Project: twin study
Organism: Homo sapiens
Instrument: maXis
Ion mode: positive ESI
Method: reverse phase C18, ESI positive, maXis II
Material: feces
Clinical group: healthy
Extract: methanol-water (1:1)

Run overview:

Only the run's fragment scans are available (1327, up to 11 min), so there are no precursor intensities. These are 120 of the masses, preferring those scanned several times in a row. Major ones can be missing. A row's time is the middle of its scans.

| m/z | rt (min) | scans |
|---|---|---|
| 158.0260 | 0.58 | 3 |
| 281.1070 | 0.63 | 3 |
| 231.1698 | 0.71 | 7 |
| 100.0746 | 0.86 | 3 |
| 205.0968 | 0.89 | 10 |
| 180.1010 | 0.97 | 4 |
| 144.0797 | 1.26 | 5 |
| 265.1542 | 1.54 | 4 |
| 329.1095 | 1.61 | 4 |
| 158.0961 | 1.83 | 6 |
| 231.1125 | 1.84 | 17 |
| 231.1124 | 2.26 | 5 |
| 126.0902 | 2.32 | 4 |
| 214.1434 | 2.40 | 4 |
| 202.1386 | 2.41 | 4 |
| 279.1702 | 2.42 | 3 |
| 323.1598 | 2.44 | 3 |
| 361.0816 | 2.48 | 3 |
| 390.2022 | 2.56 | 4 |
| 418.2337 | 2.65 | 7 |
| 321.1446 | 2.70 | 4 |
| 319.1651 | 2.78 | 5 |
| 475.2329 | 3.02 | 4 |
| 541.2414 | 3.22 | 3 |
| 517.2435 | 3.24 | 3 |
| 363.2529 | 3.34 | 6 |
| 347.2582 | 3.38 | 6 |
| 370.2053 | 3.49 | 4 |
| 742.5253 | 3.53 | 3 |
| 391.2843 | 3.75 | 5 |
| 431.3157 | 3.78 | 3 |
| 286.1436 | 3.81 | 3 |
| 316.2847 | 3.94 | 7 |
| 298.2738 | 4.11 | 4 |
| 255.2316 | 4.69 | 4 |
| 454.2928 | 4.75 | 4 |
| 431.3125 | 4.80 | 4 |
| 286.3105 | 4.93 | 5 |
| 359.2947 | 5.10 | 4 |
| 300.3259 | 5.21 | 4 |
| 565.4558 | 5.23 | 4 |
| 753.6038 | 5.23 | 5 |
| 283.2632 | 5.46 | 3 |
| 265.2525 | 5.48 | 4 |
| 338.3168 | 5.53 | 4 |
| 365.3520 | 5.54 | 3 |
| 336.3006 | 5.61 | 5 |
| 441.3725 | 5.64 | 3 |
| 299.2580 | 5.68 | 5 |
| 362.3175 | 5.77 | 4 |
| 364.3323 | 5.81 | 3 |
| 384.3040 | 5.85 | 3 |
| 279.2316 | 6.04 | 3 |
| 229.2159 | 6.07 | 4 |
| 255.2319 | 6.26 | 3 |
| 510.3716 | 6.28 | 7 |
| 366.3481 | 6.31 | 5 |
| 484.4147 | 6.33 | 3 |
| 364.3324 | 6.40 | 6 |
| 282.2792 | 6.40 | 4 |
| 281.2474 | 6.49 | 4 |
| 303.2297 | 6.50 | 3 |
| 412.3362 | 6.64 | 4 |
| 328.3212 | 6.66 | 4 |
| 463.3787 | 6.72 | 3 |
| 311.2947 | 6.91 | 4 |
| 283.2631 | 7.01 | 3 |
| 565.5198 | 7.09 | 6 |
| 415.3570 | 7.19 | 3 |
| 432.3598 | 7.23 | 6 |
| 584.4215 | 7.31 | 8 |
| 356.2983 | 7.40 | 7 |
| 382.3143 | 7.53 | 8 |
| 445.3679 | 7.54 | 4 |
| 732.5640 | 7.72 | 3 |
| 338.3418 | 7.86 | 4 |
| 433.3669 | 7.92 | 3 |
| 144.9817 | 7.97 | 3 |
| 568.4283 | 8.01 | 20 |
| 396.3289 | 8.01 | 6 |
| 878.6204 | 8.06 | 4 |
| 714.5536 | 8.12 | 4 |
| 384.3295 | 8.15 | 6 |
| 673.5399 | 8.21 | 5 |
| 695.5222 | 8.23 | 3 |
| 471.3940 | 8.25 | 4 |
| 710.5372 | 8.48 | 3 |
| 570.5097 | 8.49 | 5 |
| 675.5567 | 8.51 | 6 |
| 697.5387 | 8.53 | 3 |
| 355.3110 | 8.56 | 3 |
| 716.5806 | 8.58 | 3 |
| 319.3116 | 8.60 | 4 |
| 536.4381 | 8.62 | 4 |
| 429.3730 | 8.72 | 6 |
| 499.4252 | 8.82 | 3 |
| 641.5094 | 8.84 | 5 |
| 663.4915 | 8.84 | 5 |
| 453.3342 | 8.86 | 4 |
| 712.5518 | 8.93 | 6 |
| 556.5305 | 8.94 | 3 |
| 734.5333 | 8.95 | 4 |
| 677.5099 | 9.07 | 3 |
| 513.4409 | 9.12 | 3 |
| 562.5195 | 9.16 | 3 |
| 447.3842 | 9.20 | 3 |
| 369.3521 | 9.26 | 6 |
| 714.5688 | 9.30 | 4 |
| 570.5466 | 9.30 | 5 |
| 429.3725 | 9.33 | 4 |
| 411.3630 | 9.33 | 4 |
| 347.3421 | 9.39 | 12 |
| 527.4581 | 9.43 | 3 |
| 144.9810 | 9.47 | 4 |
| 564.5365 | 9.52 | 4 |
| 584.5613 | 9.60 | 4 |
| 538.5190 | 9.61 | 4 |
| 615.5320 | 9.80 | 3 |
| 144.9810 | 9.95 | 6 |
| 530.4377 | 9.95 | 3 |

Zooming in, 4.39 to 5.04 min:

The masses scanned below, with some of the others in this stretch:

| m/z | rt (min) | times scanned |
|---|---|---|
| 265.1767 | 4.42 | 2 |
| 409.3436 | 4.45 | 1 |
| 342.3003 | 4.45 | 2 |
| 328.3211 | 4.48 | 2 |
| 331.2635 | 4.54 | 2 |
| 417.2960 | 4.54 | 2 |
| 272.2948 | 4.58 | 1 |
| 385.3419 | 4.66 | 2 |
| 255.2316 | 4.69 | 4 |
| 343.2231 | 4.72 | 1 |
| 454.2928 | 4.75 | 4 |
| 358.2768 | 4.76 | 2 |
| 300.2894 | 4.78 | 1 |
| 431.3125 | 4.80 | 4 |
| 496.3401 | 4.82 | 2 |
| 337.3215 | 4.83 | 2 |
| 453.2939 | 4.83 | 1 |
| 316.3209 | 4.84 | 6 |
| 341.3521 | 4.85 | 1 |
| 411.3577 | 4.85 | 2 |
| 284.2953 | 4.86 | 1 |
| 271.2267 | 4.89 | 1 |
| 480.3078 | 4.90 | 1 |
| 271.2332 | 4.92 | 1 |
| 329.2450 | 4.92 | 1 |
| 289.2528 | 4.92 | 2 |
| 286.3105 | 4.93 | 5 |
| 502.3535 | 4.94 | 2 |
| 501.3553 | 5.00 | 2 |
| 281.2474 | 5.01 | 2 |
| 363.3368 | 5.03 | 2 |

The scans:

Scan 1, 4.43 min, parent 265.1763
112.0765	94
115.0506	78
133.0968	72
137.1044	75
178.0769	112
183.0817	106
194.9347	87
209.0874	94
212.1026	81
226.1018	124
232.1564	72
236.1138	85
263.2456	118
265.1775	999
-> Best ion formula, uncertain: C14H26NaO3+. This ion alone may not settle the call.

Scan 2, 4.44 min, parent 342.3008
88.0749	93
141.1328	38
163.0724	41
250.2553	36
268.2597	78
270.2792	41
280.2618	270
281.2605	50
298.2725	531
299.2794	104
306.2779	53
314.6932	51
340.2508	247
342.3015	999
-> Low-mass fragments fit 88.0749 C4H10NO+.

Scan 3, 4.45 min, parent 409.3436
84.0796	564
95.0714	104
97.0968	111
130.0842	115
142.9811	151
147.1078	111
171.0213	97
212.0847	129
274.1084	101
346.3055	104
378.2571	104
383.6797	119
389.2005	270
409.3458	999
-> Low-mass fragments fit 84.0796 C5H10N+. Commonly read as 84.0796 (lysine or pipecolate immonium), though other structures fit.

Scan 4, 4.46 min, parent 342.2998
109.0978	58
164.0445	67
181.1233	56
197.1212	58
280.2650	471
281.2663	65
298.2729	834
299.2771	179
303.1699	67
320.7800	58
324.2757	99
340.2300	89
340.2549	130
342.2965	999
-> The ion is C20H40NO3+.

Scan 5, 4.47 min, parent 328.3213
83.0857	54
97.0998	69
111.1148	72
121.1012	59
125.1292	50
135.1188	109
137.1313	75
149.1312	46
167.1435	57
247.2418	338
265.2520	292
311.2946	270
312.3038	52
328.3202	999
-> Probably FA 18:1 ethyl ester, C20H38O2, as [M+NH4]+. Estimated probability 0.74.
Annotated peaks:
83.0857 = C6H11+
97.0998 = C7H13+
121.1012 = C9H13+
137.1313 = C10H17+
149.1312 = C11H17+
247.2418 = C18H31+
265.2520 = C18H33O+
328.3202 = C20H42NO2+ precursor

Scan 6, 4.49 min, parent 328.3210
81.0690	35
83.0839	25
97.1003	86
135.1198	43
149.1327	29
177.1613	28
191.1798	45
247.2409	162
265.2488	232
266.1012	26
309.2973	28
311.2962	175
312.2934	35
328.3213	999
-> Low-mass fragments fit 97.1003 C7H13+, 81.0690 C6H9+.

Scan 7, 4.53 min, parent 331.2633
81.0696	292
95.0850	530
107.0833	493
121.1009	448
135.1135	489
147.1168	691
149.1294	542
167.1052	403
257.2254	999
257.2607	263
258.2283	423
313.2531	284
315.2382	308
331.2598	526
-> The ion is C22H35O2+. Much of the strong signal is not assigned to this ion.

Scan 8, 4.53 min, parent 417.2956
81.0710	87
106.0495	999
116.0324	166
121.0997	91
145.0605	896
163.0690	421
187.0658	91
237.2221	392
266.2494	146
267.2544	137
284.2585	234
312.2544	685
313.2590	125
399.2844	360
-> Likely formula C21H40N2O6 ([M+H]+, ion C21H41N2O6+). A better scan would help confirm this. Estimated probability 0.75.
Annotated peaks:
106.0495 = C3H8NO3+
121.0997 = C9H13+
145.0605 = C5H9N2O3+
399.2844 = C21H39N2O5+ (H2O lost)
Candidates for C21H40N2O6 [M+H]+, with the chance of each:
CCCCCCCCCCCCCC(O)CC(=O)NCC(=O)NC(CO)C(=O)O (in silico), p=9%
CCCCCCCCCCCCCCC(O)C(=O)NCC(=O)NC(CO)C(=O)O (in silico), p=3%
something else, p=88%

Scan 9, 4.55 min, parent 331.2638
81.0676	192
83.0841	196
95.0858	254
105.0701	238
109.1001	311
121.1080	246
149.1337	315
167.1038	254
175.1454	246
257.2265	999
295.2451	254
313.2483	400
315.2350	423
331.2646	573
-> Low-mass fragments fit 109.1001 C8H13+.

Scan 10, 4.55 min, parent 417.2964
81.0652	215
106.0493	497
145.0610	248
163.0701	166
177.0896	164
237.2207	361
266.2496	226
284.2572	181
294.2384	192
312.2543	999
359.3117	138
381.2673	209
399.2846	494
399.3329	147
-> Best ion formula, uncertain: C21H41N2O6+. A better scan would help confirm this.

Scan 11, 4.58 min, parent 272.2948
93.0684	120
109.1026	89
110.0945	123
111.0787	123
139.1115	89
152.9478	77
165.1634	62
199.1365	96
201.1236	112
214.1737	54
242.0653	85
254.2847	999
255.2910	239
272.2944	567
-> The ion is C17H38NO+. A better scan would help confirm this.

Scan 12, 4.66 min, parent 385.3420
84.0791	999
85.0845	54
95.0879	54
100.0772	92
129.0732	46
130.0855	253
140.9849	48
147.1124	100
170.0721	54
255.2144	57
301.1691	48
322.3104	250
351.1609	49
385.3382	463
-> The ion is C22H45N2O3+.

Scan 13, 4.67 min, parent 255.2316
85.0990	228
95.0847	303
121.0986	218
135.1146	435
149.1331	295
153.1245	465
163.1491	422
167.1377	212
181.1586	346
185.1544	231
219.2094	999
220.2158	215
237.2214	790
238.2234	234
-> The ion is C16H31O2+. A better scan would help confirm this. Much of the strong signal is not assigned to this ion.

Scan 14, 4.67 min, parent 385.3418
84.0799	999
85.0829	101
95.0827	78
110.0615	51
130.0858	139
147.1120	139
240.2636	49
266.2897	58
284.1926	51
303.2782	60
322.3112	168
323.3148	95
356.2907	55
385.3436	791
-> Tentative formulas, best first: C22H45N2O3+ 0.55. If right, neutral C22H44N2O3, [M+H]+. Under C22H45N2O3+: assigned ions: 303.2782 C20H35N2+, 147.1120 C6H15N2O2+, 130.0858 C6H12NO2+, 84.0799 C5H10N+. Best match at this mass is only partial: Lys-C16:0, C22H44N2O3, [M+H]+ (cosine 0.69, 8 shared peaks).

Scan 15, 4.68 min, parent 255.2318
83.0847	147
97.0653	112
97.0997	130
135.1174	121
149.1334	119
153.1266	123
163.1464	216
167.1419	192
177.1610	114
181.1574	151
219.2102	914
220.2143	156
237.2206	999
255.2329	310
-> The ion is C16H31O2+. Estimated probability 1.00.
Annotated peaks:
83.0847 = C6H11+
97.0997 = C7H13+
153.1266 = C10H17O+
167.1419 = C11H19O+ (C5H12O lost)
181.1574 = C12H21O+ (C4H10O lost)
219.2102 = C16H27+ (2 H2O lost)
237.2206 = C16H29O+ (H2O lost)
255.2329 = C16H31O2+ precursor

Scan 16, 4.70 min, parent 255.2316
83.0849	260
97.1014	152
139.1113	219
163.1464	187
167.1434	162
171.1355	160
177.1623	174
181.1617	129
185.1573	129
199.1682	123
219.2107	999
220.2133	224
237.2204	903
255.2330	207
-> The ion is C16H31O2+. A better scan would help confirm this.

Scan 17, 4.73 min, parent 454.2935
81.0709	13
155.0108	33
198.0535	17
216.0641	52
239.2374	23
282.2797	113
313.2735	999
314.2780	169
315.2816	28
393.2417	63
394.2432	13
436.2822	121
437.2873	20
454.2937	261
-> Fragments are those of a lysophosphatidylethanolamine. Mass fits LPE 16:0, C21H44NO7P, as [M+H]+.
Annotated peaks:
313.2735 = C19H37O3+
454.2937 = C21H45NO7P+ precursor

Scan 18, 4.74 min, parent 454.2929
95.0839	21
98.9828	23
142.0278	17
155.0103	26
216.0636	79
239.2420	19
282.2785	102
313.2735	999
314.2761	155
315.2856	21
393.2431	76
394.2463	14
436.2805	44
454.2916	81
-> lysophosphatidylethanolamine; LPE 16:0; C21H44NO7P; [M+H]+. The spectrum gives chain length, not branching or attachment site.
Annotated peaks:
282.2785 = C18H36NO+
313.2735 = C19H37O3+
436.2805 = C21H43NO6P+ (H2O lost)
454.2916 = C21H45NO7P+ precursor

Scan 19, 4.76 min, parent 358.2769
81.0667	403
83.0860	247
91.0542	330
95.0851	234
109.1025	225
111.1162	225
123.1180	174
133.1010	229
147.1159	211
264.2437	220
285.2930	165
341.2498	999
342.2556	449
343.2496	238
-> Best ion formula, uncertain: C20H40NO2S+. Estimated probability 0.55.
Annotated peaks:
83.0860 = C6H11+
91.0542 = C7H7+
95.0851 = C7H11+
111.1162 = C8H15+
133.1010 = C10H13+
147.1159 = C11H15+
341.2498 = C20H37O2S+ (NH3 lost)

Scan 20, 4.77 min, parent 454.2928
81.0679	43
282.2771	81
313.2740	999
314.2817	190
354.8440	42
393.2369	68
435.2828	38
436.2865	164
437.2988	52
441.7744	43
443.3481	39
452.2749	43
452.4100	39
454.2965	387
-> [M+H]+ of LPE 16:0, C21H44NO7P (rule-based lipid annotation).
Annotated peaks:
282.2771 = C18H36NO+
393.2369 = C19H38O6P+ (C2H7NO lost)

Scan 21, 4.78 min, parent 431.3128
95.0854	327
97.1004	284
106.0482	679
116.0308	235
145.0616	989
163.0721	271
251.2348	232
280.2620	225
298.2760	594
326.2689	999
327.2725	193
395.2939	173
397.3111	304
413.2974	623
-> Best ion formula, uncertain: C27H43O4+. A better scan would help confirm this. Much of the strong signal is not assigned to this ion.

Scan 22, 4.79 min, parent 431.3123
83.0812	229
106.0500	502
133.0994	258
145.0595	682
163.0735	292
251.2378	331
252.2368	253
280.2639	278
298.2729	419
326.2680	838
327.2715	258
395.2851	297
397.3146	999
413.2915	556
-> Best ion formula, uncertain: C22H43N2O6+. A better scan would help confirm this.

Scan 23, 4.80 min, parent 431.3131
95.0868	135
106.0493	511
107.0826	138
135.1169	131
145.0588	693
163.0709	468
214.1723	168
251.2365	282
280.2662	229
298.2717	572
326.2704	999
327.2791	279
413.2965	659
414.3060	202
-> Best ion formula, uncertain: C27H43O4+. A better scan would help confirm this. Much of the strong signal is not assigned to this ion.

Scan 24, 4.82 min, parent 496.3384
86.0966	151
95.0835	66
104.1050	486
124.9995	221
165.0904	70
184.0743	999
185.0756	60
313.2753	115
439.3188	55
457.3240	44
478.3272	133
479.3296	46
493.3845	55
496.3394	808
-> The ion is C24H51NO7P+. Estimated probability 1.00. Class: Glycerophospholipids.
Annotated peaks:
86.0966 = C5H12N+
124.9995 = C2H6O4P+
165.0904 = C10H13O2+
313.2753 = C22H35N+•
457.3240 = C22H50O7P+ (C2HN lost)
478.3272 = C24H49NO6P+ (H2O lost)
496.3394 = C24H51NO7P+ precursor

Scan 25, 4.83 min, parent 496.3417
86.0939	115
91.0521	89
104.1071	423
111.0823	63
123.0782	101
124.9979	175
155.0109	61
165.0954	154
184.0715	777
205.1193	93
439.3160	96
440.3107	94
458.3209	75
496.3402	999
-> [M+H]+ of LPC 16:0, C24H50NO7P (rule-based lipid annotation). Branching and the place of the chain on the backbone are not determined.
Annotated peaks:
104.1071 = C5H14NO+
184.0715 = C5H15NO4P+
439.3160 = C22H48O6P+ (C2H3NO lost)
440.3107 = C21H47NO6P+ (C3H4O lost)
458.3209 = C21H49NO7P+ (C3H2 lost)
496.3402 = C24H51NO7P+ precursor

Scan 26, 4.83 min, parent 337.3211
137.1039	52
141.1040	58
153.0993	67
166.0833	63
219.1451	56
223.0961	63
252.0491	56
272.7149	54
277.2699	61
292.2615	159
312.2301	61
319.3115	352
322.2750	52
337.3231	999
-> Mass differences fit C2H7N to 292.2615.

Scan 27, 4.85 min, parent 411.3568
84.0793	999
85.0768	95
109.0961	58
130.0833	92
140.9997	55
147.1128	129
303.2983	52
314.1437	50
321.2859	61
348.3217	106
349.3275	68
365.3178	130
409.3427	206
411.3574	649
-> Likely formula C24H46N2O3 ([M+H]+, ion C24H47N2O3+). Estimated probability 0.80. Class: Carboxylic acids and derivatives.
Annotated peaks:
84.0793 = C5H10N+
147.1128 = C6H15N2O2+
303.2983 = C17H39N2O2+
411.3574 = C24H47N2O3+ precursor

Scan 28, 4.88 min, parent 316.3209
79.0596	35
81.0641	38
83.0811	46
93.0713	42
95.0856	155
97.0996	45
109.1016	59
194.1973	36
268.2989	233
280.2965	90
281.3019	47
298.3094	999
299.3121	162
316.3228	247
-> Likely formula C19H41NO2 ([M+H]+, ion C19H42NO2+). Estimated probability 0.92.
Annotated peaks:
95.0856 = C7H11+
268.2989 = C18H38N+ (CH4O2 lost)
298.3094 = C19H40NO+ (H2O lost)
316.3228 = C19H42NO2+ precursor

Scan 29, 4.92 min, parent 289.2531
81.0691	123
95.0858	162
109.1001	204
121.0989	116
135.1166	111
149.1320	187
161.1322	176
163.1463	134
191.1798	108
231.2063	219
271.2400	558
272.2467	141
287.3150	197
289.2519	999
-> The ion is C20H33O+. A better scan would help confirm this. Estimated probability 0.97.
Annotated peaks:
81.0691 = C6H9+
95.0858 = C7H11+
109.1001 = C8H13+
135.1166 = C10H15+
149.1320 = C11H17+
161.1322 = C12H17+
163.1463 = C12H19+
271.2400 = C20H31+ (H2O lost)
289.2519 = C20H33O+ precursor
Candidates for C20H32O [M+H]+, with the chance of each:
C=C1CCC2C3CCC4CC(O)CCC4(C)C3CCC12C, p=13%
CC1CCC2C3CC=C4CC(O)CCC4(C)C3CCC12C, p=4%
C=C1CC2C3CCC4CC(O)CCC4(C)C3CCC2(C)C1, p=3%
something else, p=80%

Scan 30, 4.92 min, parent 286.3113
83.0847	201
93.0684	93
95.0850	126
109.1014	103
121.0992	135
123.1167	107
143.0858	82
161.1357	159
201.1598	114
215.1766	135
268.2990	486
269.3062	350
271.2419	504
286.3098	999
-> The ion is C18H40NO+. A better scan would help confirm this.

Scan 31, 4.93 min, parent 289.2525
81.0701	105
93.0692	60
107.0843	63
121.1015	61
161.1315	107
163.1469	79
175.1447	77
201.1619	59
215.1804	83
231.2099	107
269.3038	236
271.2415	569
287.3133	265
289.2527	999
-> The ion is C20H33O+. Estimated probability 1.00.
Annotated peaks:
81.0701 = C6H9+
93.0692 = C7H9+
107.0843 = C8H11+
161.1315 = C12H17+
163.1469 = C12H19+
201.1619 = C15H21+ (C5H12O lost)
231.2099 = C17H27+ (C3H6O lost)
271.2415 = C20H31+ (H2O lost)
289.2527 = C20H33O+ precursor
Candidates for C20H32O [M+H]+, with the chance of each:
C=C1CCC2C3CCC4CC(O)CCC4(C)C3CCC12C, p=15%
C=C1CCC2C3C(C)CC4CC(O)CCC4C3CCC12C, p=3%
something else, p=82%

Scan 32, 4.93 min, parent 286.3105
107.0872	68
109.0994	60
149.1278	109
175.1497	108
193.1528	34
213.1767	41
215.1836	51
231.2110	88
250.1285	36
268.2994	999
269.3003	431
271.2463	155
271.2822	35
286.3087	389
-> Probably SPB 18:0;O, C18H39NO, as [M+H]+. Estimated probability 0.79.
Annotated peaks:
268.2994 = C18H38N+ (H2O lost)
286.3087 = C18H40NO+ precursor

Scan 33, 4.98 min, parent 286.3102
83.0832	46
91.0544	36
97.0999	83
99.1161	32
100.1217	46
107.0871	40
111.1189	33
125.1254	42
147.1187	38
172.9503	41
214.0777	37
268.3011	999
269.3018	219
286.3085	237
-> The ion is C18H40NO+. A better scan would help confirm this.

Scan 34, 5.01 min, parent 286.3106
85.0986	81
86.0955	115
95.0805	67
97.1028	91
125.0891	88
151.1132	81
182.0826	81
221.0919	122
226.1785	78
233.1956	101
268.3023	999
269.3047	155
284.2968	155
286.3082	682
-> Likely formula C18H39NO ([M+H]+, ion C18H40NO+).

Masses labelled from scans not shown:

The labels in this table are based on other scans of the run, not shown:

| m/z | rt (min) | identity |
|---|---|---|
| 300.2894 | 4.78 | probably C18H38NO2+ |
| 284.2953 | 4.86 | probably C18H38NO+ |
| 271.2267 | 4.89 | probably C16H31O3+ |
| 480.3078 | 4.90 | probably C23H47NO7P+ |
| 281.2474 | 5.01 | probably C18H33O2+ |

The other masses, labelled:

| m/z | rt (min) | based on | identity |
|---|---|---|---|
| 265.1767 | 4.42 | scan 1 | tentatively C14H26NaO3+ |
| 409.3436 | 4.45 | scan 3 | unassigned |
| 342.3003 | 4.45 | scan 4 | probably C20H40NO3+ |
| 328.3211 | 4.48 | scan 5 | likely FA 18:1 ethyl ester, C20H38O2 [M+NH4]+ |
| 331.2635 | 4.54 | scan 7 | probably C22H35O2+ (the spectrum may be mixed) |
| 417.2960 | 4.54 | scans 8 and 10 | probably C21H40N2O6 [M+H]+ |
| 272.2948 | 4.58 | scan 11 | probably C17H38NO+ |
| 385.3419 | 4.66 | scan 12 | probably C22H45N2O3+ |
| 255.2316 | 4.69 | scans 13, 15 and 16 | probably C16H31O2+ (the spectrum may be mixed) |
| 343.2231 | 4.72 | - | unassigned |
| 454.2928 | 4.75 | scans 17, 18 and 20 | LPE 16:0, C21H44NO7P [M+H]+ |
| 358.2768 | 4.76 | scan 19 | tentatively C20H40NO2S+ |
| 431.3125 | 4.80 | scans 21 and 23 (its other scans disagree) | tentatively C27H43O4+ (the spectrum may be mixed) |
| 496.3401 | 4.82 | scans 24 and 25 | LPC 16:0, C24H50NO7P [M+H]+ |
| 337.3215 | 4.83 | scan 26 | unassigned |
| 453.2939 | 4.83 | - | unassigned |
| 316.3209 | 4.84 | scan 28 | probably C19H41NO2 [M+H]+ |
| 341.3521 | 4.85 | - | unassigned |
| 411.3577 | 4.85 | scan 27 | probably C24H46N2O3 [M+H]+ |
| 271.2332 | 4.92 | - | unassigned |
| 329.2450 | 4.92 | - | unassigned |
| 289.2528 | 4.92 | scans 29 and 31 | probably C20H33O+ |
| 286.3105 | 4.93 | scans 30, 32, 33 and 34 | likely SPB 18:0;O, C18H39NO [M+H]+ |
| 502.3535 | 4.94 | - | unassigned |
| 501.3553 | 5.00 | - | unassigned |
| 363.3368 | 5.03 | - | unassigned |